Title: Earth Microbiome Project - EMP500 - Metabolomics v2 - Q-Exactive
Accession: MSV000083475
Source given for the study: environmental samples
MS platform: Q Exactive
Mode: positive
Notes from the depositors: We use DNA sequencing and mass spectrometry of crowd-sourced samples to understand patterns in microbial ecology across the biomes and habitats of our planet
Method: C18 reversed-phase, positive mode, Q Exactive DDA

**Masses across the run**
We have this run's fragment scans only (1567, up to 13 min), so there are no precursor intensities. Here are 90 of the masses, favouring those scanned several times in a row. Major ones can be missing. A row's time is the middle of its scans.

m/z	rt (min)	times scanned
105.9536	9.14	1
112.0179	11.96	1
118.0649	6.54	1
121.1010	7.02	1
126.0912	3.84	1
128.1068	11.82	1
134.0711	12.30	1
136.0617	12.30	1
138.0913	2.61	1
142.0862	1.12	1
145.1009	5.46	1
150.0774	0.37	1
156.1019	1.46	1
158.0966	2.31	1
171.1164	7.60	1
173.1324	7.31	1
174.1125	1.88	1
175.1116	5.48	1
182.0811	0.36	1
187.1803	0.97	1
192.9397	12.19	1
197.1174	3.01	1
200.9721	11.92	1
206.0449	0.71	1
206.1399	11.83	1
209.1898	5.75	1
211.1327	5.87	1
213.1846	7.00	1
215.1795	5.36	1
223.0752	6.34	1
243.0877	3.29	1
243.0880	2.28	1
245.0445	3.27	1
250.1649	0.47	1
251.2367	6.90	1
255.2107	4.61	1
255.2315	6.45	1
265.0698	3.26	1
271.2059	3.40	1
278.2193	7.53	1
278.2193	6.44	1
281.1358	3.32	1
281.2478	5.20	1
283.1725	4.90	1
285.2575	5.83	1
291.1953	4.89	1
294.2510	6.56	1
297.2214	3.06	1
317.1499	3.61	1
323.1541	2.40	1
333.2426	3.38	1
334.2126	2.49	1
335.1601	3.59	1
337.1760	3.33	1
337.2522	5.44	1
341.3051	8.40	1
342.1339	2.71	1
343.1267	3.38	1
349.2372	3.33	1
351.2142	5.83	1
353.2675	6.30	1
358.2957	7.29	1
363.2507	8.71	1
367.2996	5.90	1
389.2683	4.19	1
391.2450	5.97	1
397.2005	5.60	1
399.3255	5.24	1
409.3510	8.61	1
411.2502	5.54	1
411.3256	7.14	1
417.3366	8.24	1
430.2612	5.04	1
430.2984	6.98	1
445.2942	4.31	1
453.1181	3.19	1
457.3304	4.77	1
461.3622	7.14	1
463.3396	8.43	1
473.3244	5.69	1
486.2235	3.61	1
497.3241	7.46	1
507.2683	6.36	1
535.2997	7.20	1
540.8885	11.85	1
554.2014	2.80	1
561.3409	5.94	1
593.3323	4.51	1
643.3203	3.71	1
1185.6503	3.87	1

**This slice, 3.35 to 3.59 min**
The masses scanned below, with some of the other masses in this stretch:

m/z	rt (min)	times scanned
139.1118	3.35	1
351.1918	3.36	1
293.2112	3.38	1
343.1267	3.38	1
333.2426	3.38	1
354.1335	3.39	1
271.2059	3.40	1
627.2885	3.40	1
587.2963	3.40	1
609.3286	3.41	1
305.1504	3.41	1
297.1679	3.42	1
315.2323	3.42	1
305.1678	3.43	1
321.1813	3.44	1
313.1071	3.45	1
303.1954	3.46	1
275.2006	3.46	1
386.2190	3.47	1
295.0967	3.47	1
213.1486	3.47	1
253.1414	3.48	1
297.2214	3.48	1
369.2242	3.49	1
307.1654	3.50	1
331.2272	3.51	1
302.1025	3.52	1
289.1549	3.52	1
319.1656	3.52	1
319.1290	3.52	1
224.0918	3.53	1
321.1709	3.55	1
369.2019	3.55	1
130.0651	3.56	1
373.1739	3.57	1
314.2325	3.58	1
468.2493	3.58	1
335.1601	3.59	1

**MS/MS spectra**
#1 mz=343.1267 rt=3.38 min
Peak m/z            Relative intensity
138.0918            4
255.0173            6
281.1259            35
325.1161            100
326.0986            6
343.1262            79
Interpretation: Neutral losses: H2O to 325.1161. Formula candidates: C16H20N2NaO5+ 0.08. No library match.

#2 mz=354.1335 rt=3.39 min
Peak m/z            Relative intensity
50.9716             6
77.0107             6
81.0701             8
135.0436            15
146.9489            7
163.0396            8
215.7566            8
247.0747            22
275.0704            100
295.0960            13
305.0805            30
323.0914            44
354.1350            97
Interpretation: C20H19NO5, seen as [M+H]+. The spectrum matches Chelidonine, CN1Cc2c(ccc3c2OCO3)C2C(O)Cc3cc4c(cc3C21)OCO4 (MSI level 2).
Assigned peaks:
- 354.1350 precursor
- 323.0914 C19H15O5+ (CH5N lost)
- 305.0805 C19H13O4+
- 295.0960 C18H15O4+ (C2H5NO lost)
- 275.0704 C18H11O3+
- 247.0747 C17H11O2+
- 163.0396 C9H7O3+
- 135.0436 C8H7O2+ methylenedioxybenzyl or methoxybenzoyl

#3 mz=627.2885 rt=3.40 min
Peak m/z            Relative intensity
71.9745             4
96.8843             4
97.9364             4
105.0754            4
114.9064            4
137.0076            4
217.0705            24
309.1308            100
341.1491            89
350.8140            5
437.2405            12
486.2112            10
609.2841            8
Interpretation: Formula candidates: C31H44N2NaO10+ 0.42. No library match.

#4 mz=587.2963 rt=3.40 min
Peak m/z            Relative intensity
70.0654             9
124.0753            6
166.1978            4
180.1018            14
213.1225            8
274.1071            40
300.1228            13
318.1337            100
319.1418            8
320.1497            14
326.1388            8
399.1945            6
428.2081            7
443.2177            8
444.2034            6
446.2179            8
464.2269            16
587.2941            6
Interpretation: Fragments with one fitting formula: 124.0753 C7H10NO+, 70.0654 C4H8N+. No formula scored well. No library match.

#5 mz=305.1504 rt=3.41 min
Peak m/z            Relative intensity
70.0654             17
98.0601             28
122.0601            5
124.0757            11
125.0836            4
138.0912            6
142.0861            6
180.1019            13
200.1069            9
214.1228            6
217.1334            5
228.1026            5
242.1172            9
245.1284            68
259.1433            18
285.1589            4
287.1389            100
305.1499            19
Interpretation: Ion C16H21N2O4+, likely [M+H]+ of C16H20N2O4; structure open. (p = 0.95). Class: Pyrrolines.
Assigned peaks:
- 305.1499 precursor
- 287.1389 C16H19N2O3+ (H2O lost)
- 259.1433 C15H19N2O2+ (CH2O2 lost)
- 245.1284 C14H17N2O2+ (C2H4O2 lost)
- 242.1172 C15H16NO2+ (CH5NO2 lost)
- 228.1026 C14H14NO2+ (C2H7NO2 lost)
- 217.1334 C13H17N2O+ (C3H4O3 lost)
- 214.1228 C14H16NO+ (C2H5NO3 lost)
- 200.1069 C13H14NO+
- 180.1019 C10H14NO2+
- 142.0861 C7H12NO2+
- 138.0912 C8H12NO+
- 124.0757 C7H10NO+
- 122.0601 C7H8NO+
- 98.0601 C5H8NO+
- 70.0654 C4H8N+
Possible structures for C16H20N2O4 [M+H]+ (probability):
- CCC1=C(C=C2NC(=O)C(CCC(=O)O)=C2C)NC(=O)C1C 0.14
- CCC1C(=O)NC(C=C2NC(=O)C(CCC(=O)O)=C2C)=C1C 0.14
- something else 0.72

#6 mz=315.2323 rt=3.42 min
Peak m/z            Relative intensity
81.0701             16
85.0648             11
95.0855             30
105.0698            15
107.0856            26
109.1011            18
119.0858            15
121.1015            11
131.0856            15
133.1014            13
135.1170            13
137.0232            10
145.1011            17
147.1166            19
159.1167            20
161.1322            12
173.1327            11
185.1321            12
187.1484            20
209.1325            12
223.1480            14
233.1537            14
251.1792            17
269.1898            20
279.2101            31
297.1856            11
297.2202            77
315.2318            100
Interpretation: Ion formula C21H31O2+; adduct and structure open. (p = 1.00).
Assigned peaks:
- 315.2318 precursor
- 297.2202 C21H29O+ (H2O lost)
- 279.2101 C21H27+ (2 H2O lost)
- 269.1898 C19H25O+ (C2H6O lost)
- 251.1792 C19H23+
- 233.1537 C15H21O2+ (C6H10 lost)
- 187.1484 C14H19+
- 185.1321 C14H17+
- 173.1327 C13H17+
- 161.1322 C12H17+
- 159.1167 C12H15+
- 147.1166 C11H15+
- 145.1011 C11H13+
- 133.1014 C10H13+
- 131.0856 C10H11+
- 119.0858 C9H11+
- 109.1011 C8H13+
- 107.0856 C8H11+
- 105.0698 C8H9+
- 95.0855 C7H11+
- 85.0648 C5H9O+
- 81.0701 C6H9+

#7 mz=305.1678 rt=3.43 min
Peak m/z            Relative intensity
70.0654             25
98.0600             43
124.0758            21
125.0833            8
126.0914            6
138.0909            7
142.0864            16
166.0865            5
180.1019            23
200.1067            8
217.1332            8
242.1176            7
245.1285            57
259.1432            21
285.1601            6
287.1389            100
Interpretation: Fragments with one fitting formula: 138.0909 C8H12NO+, 126.0914 C7H12NO+, 124.0758 C7H10NO+, 98.0600 C5H8NO+, 70.0654 C4H8N+. Often a marker: 70.0654 (proline immonium); isomers are possible. No formula scored well. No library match.

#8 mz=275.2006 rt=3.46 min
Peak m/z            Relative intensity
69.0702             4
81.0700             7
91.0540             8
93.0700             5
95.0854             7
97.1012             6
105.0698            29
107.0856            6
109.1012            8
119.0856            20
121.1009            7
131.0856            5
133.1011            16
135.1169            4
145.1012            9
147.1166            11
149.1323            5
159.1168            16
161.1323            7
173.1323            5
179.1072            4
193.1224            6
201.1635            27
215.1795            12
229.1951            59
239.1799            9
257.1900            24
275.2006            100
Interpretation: Ion formula C18H27O2+; adduct and structure open. (p = 1.00).
Assigned peaks:
- 275.2006 precursor
- 257.1900 C18H25O+ (H2O lost)
- 239.1799 C18H23+ (2 H2O lost)
- 229.1951 C17H25+ (CH2O2 lost)
- 215.1795 C16H23+ (C2H4O2 lost)
- 201.1635 C15H21+ (C3H6O2 lost)
- 193.1224 C12H17O2+ (C6H10 lost)
- 179.1072 C11H15O2+ (C7H12 lost)
- 173.1323 C13H17+
- 161.1323 C12H17+
- 159.1168 C12H15+
- 149.1323 C11H17+
- 147.1166 C11H15+
- 145.1012 C11H13+
- 133.1011 C10H13+
- 131.0856 C10H11+
- 119.0856 C9H11+
- 109.1012 C8H13+
- 107.0856 C8H11+
- 105.0698 C8H9+
- 97.1012 C7H13+
- 95.0854 C7H11+
- 93.0700 C7H9+
- 91.0540 C7H7+
- 81.0700 C6H9+
- 69.0702 C5H9+

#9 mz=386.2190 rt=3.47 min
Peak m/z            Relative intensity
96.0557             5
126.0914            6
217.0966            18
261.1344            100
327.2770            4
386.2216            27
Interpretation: Fragments with one fitting formula: 126.0914 C7H12NO+. No formula scored well. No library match.

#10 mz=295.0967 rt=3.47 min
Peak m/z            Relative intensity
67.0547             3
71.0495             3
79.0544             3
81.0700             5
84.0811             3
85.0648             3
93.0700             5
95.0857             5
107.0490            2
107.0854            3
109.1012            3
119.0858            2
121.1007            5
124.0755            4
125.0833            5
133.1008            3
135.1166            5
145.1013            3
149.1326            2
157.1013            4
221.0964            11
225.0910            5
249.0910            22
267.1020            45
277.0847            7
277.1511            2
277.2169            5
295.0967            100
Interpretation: Best ion formula, uncertain: C18H15O4+. (p = 0.87).
Assigned peaks:
- 295.0967 precursor
- 277.0847 C18H13O3+ (H2O lost)
- 267.1020 C17H15O3+ (CO lost)
- 249.0910 C17H13O2+ (CH2O2 lost)
- 225.0910 C15H13O2+ (C3H2O2 lost)
- 221.0964 C16H13O+ (C2H2O3 lost)
- 107.0490 C7H7O+
- 93.0700 C7H9+
- 81.0700 C6H9+
- 79.0544 C6H7+
- 71.0495 C4H7O+
- 67.0547 C5H7+

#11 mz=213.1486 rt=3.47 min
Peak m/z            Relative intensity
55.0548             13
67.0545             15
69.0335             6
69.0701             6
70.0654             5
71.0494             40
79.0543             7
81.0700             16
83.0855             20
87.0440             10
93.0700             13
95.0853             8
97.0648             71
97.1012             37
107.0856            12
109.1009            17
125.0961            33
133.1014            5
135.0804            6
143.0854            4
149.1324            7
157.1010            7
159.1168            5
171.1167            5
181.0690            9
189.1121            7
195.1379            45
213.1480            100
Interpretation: Ion formula C12H21O3+; adduct and structure open. (p = 1.00).
Assigned peaks:
- 213.1480 precursor
- 195.1379 C12H19O2+ (H2O lost)
- 159.1168 C12H15+ (3 H2O lost)
- 149.1324 C11H17+ (CH2O2 + H2O lost)
- 143.0854 C11H11+
- 135.0804 C9H11O+
- 133.1014 C10H13+
- 125.0961 C8H13O+ (C4H8O2 lost)
- 109.1009 C8H13+
- 107.0856 C8H11+
- 97.1012 C7H13+
- 97.0648 C6H9O+
- 95.0853 C7H11+
- 93.0700 C7H9+
- 87.0440 C4H7O2+
- 83.0855 C6H11+
- 81.0700 C6H9+
- 79.0543 C6H7+
- 71.0494 C4H7O+
- 69.0701 C5H9+
- 69.0335 C4H5O+
- 67.0545 C5H7+
- 55.0548 C4H7+

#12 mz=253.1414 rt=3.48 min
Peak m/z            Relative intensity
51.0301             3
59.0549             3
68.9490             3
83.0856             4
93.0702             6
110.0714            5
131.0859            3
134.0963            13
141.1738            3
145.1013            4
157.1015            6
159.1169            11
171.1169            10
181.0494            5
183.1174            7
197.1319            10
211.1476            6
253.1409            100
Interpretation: Fragments with one fitting formula: 134.0963 C9H12N+, 110.0714 C5H8N3+, 83.0856 C6H11+. Often a marker: 110.0714 (histidine immonium); isomers are possible. No formula scored well. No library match.

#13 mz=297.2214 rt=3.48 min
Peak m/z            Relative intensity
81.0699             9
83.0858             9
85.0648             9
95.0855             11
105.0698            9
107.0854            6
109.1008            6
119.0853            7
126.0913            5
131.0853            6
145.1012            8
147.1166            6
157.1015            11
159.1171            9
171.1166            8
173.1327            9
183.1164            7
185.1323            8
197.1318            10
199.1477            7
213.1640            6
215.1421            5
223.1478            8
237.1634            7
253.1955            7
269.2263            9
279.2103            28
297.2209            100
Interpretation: Ion formula C21H29O+; adduct and structure open. (p = 0.96).
Assigned peaks:
- 297.2209 precursor
- 279.2103 C21H27+ (H2O lost)
- 269.2263 C20H29+ (CO lost)
- 253.1955 C19H25+ (C2H4O lost)
- 237.1634 C18H21+ (C3H8O lost)
- 223.1478 C17H19+ (C4H10O lost)
- 215.1421 C15H19O+ (C6H10 lost)
- 213.1640 C16H21+ (C5H8O lost)
- 199.1477 C15H19+ (C6H10O lost)
- 197.1318 C15H17+
- 185.1323 C14H17+
- 183.1164 C14H15+
- 173.1327 C13H17+
- 171.1166 C13H15+
- 159.1171 C12H15+
- 157.1015 C12H13+
- 147.1166 C11H15+
- 145.1012 C11H13+
- 131.0853 C10H11+
- 119.0853 C9H11+
- 109.1008 C8H13+
- 107.0854 C8H11+
- 105.0698 C8H9+
- 95.0855 C7H11+
- 85.0648 C5H9O+
- 83.0858 C6H11+
- 81.0699 C6H9+

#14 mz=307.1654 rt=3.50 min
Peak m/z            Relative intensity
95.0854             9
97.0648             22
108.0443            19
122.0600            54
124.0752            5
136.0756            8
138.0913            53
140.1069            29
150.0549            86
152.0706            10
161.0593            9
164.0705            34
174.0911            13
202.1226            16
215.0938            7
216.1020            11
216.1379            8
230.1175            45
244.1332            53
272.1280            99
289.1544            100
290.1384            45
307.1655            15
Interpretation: Ion formula C16H23N2O4+; adduct and structure open. (p = 0.98).
Assigned peaks:
- 307.1655 precursor
- 290.1384 C16H20NO4+ (NH3 lost)
- 289.1544 C16H21N2O3+ (H2O lost)
- 272.1280 C16H18NO3+ (H2O + NH3 lost)
- 244.1332 C15H18NO2+ (CH5NO2 lost)
- 230.1175 C14H16NO2+ (C2H7NO2 lost)
- 216.1379 C14H18NO+ (C2H5NO3 lost)
- 216.1020 C13H14NO2+ (C3H9NO2 lost)
- 202.1226 C13H16NO+
- 174.0911 C11H12NO+
- 164.0705 C9H10NO2+
- 161.0593 C10H9O2+
- 152.0706 C8H10NO2+
- 150.0549 C8H8NO2+
- 140.1069 C8H14NO+
- 138.0913 C8H12NO+
- 136.0756 C8H10NO+
- 124.0752 C7H10NO+
- 122.0600 C7H8NO+
- 108.0443 C6H6NO+
- 97.0648 C6H9O+
- 95.0854 C7H11+

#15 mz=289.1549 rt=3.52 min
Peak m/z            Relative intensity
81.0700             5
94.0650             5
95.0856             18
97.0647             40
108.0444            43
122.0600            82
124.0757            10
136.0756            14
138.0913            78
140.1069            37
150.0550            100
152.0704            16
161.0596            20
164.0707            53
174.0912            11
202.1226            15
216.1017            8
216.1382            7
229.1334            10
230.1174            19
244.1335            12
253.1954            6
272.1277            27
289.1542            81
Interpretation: Ion formula C16H21N2O3+; adduct and structure open. (p = 0.99).
Assigned peaks:
- 289.1542 precursor
- 272.1277 C16H18NO3+ (NH3 lost)
- 244.1335 C15H18NO2+ (CH3NO lost)
- 230.1174 C14H16NO2+ (C2H5NO lost)
- 229.1334 C14H17N2O+ (C2H4O2 lost)
- 216.1382 C14H18NO+ (C2H3NO2 lost)
- 216.1017 C13H14NO2+ (C3H7NO lost)
- 202.1226 C13H16NO+ (C3H5NO2 lost)
- 174.0912 C11H12NO+
- 164.0707 C9H10NO2+
- 161.0596 C10H9O2+
- 152.0704 C8H10NO2+
- 150.0550 C8H8NO2+
- 140.1069 C8H14NO+
- 138.0913 C8H12NO+
- 136.0756 C8H10NO+
- 124.0757 C7H10NO+
- 122.0600 C7H8NO+
- 108.0444 C6H6NO+
- 97.0647 C6H9O+
- 95.0856 C7H11+
- 94.0650 C6H8N+
- 81.0700 C6H9+

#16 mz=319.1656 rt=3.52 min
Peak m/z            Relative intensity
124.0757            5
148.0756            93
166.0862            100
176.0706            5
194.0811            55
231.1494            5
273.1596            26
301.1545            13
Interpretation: Ion C17H23N2O4+, likely [M+H]+ of C17H22N2O4; structure open. (p = 0.95).
Assigned peaks:
- 301.1545 C17H21N2O3+ (H2O lost)
- 273.1596 C16H21N2O2+ (CH2O2 lost)
- 231.1494 C14H19N2O+ (C3H4O3 lost)
- 194.0811 C10H12NO3+
- 176.0706 C10H10NO2+
- 166.0862 C9H12NO2+
- 148.0756 C9H10NO+
- 124.0757 C7H10NO+

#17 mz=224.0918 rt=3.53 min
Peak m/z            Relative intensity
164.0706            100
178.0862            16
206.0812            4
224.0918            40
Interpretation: Ion formula C11H14NO4+; adduct and structure open. (p = 0.99).
Assigned peaks:
- 224.0918 precursor
- 206.0812 C11H12NO3+ (H2O lost)
- 178.0862 C10H12NO2+ (CH2O2 lost)
- 164.0706 C9H10NO2+ (C2H4O2 lost)

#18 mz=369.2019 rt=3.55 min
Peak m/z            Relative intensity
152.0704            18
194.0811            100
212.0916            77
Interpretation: Formula candidates: C18H29N2O6+ 0.70. Top candidate: [M+H]+ of C18H28N2O6. Under C18H29N2O6+: fragments: 212.0916 C10H14NO4+, 194.0811 C10H12NO3+, 152.0704 C8H10NO2+. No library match.

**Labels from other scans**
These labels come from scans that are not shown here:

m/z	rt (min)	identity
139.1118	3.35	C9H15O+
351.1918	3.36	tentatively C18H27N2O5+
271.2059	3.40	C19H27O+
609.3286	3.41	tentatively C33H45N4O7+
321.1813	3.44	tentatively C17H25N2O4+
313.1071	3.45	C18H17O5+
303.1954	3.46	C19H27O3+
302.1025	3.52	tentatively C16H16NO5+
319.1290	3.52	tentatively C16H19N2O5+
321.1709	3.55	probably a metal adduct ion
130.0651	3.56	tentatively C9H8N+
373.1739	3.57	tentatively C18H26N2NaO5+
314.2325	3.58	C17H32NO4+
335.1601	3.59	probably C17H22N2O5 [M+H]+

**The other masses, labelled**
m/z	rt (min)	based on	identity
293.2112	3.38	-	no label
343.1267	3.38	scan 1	no label
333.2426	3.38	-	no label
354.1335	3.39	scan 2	putatively Chelidonine, C20H19NO5 [M+H]+
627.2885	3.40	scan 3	no label
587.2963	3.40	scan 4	no label
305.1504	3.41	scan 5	probably C16H20N2O4 [M+H]+
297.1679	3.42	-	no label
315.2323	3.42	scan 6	C21H31O2+
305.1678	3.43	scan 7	no label
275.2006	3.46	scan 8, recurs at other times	C18H27O2+ (perhaps background, or a peak's tail)
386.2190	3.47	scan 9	no label
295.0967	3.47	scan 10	tentatively C18H15O4+
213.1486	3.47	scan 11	C12H21O3+
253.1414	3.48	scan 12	no label
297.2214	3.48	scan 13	C21H29O+
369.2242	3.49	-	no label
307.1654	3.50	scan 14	C16H23N2O4+
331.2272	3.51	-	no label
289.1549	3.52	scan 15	C16H21N2O3+
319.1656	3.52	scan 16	probably C17H22N2O4 [M+H]+
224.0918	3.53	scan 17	C11H14NO4+
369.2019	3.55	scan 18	no label
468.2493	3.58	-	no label